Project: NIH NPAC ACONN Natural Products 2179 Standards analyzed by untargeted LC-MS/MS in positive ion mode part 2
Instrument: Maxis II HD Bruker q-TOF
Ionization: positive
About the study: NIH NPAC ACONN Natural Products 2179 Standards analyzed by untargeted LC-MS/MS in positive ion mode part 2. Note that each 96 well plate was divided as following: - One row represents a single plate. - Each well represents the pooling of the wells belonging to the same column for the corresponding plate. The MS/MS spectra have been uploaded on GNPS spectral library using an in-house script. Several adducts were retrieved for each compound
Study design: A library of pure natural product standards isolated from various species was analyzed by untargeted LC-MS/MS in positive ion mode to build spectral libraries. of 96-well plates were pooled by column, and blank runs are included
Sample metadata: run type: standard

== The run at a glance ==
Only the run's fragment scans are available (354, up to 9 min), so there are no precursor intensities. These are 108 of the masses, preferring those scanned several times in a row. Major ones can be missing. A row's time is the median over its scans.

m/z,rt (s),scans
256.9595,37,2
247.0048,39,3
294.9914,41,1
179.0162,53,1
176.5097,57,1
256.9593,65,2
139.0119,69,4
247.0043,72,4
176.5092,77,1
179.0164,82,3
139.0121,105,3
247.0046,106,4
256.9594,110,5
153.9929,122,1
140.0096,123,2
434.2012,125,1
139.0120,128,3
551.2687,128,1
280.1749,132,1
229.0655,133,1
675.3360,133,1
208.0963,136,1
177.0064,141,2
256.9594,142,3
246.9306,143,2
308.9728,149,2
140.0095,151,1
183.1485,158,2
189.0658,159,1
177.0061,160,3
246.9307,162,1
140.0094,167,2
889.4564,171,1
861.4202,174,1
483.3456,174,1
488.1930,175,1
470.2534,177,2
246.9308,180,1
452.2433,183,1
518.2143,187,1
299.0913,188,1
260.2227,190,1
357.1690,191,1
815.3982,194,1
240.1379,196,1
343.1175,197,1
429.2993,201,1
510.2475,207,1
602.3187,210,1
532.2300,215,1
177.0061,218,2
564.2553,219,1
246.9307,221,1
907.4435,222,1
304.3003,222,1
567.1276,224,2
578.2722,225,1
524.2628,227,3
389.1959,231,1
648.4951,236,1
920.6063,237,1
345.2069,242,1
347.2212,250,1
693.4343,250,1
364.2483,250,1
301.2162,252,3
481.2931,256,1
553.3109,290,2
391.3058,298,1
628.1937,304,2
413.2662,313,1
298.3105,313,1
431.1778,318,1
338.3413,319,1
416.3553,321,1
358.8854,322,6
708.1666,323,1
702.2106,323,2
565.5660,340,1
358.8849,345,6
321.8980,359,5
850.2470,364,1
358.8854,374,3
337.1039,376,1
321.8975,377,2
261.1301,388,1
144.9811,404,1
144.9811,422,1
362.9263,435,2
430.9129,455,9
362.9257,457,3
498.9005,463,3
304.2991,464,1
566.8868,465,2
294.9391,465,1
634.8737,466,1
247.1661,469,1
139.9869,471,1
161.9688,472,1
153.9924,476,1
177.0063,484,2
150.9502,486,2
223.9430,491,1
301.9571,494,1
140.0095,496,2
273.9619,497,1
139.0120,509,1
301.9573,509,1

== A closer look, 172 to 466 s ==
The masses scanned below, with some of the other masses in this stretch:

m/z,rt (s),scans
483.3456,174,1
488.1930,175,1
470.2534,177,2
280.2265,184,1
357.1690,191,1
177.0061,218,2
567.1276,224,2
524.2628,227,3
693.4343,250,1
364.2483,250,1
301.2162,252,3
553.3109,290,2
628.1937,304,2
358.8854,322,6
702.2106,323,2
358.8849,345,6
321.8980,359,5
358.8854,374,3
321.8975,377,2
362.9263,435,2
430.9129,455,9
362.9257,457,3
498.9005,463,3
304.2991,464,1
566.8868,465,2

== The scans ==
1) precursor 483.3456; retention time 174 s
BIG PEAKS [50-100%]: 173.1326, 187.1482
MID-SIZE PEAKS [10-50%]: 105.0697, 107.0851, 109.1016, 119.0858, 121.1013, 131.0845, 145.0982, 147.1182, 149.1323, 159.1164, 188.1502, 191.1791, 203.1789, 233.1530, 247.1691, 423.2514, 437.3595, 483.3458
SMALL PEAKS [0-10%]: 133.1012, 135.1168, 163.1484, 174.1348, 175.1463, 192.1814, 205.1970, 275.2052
The ion is C31H47O4+. May be an in-source fragment. (p = 1.00)

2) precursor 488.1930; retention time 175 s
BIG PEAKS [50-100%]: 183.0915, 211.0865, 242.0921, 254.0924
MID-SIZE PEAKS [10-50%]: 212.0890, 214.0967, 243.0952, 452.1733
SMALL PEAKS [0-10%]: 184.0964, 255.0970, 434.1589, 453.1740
Likely formula C26H25N5O5 ([M+H]+, ion C26H26N5O5+). (p = 0.92) Class: Diazanaphthalenes.

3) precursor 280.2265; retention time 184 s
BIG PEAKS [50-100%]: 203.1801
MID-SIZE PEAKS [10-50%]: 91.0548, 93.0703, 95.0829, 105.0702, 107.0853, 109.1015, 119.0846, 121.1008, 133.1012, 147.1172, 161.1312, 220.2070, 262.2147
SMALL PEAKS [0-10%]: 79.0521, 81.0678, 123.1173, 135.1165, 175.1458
The ion is C17H30NO2+. (p = 1.00)

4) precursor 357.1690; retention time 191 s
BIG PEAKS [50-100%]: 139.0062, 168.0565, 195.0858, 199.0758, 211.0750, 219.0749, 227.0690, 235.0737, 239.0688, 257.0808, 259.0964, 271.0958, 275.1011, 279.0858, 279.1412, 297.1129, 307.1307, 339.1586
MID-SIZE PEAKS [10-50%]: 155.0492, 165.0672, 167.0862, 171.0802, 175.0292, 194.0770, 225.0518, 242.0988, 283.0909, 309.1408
The ion is C21H25O5+. (p = 0.96)

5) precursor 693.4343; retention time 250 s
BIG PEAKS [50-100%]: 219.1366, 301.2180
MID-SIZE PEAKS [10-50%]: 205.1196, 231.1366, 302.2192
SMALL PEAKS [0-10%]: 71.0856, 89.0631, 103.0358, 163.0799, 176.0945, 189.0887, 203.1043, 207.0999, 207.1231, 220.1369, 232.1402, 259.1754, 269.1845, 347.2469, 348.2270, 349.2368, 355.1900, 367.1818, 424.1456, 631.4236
The ion is C42H61O8+. (p = 0.97).
Possible structures for C21H30O4 [2M+H]+ (probability):
  COc1c(C(C)C)cc2c(c1O)C1(C(=O)O)CCCC(C)(C)C1CC2 23%
  COc1c(O)c(C(C)C)cc2c1C1(C(=O)O)CCCC(C)(C)C1CC2 18%
  12-Hydroxy-11-methoxy-8,11,13-abietatrien-20-oic acid, CCCc1cc2c(c(OC)c1O)C1(C(=O)O)CCCC(C)(C)C1CC2 16%
  COC(=O)C12CCCC(C)(C)C1CCc1cc(C(C)C)c(O)c(O)c12 8%
  COc1c(C(C)C)cc2c(c1O)C1(C)CCCC(C)(C(=O)O)C1CC2 3%
  something else 32%

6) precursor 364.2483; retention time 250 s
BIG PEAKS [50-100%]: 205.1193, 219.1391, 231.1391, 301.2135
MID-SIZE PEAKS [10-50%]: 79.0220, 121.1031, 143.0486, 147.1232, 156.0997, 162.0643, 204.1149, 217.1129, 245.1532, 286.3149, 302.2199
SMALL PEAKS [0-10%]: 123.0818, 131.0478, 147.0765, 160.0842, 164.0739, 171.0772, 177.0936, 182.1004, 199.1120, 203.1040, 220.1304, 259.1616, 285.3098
Best structure, with high confidence: COC(=O)C12CCCC(C)(C)C1CCc1cc(C(C)C)c(O)c(O)c12 (C21H30O4, [M+NH4]+). (p = 1.00).
Possible structures for C21H30O4 [M+NH4]+ (probability):
  COC(=O)C12CCCC(C)(C)C1CCc1cc(C(C)C)c(O)c(O)c12 100%
  something else 0%

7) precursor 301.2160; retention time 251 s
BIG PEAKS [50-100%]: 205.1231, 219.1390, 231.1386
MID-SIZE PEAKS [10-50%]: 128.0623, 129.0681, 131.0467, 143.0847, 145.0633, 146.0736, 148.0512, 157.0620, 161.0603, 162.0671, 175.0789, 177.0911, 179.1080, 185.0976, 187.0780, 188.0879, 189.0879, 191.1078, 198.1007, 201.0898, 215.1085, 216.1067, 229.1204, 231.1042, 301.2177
The ion is C20H29O2+. (p = 0.94)

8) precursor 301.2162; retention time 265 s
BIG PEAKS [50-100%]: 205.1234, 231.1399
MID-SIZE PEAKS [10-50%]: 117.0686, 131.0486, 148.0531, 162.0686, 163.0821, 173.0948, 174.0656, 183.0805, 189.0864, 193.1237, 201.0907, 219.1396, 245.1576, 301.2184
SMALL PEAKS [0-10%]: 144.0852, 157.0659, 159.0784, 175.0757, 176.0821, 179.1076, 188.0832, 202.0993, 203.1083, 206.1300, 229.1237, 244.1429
The ion is C20H29O2+. (p = 1.00).
Possible structures for C20H28O2 [M+H]+ (probability):
  C=C(C)c1cc2c(c(OC)c1O)C1(C)CCCC(C)(C)C1C2 9%
  COc1c(C(C)C)cc2c(c1O)C1=C(CC2)C(C)(C)CCC1 (in silico) 3%
  something else 88%

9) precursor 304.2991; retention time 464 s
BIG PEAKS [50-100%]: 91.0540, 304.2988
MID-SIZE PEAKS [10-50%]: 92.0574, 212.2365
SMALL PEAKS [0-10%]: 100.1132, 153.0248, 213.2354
Benzododecinium, CCCCCCCCCCCC[N+](C)(C)Cc1ccccc1 or a close isomer (C21H38N, [M]+). (p = 0.95).
Possible structures for C21H38N [M]+ (probability):
  Benzododecinium, CCCCCCCCCCCC[N+](C)(C)Cc1ccccc1 47%
  something else 53%

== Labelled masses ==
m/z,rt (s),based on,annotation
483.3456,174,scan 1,C31H47O4+
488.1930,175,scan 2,probably C26H25N5O5 [M+H]+
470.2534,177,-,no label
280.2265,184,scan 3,C17H30NO2+
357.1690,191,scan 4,C21H25O5+
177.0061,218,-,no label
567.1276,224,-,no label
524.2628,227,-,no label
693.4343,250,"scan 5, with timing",probably [2M+H]+ of the molecule that gives 364.2483 (C21H30O4)
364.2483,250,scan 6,"COC(=O)C12CCCC(C)(C)C1CCc1cc(C(C)C)c(O)c(O)c12, C21H30O4 [M+NH4]+"
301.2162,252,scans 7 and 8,C20H29O2+
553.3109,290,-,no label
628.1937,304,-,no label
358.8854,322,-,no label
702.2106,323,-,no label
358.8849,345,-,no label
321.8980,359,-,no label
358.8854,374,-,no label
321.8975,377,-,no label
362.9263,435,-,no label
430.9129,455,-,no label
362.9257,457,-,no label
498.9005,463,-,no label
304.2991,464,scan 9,"Benzododecinium or an isomer, C21H38N [M]+, usually a lab contaminant"
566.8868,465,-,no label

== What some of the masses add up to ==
- At 250 s, 2 masses probably come from one molecule, COC(=O)C12CCCC(C)(C)C1CCc1cc(C(C)C)c(O)c(O)c12 (C21H30O4): 364.2483 [M+NH4]+ and 693.4343 [2M+H]+.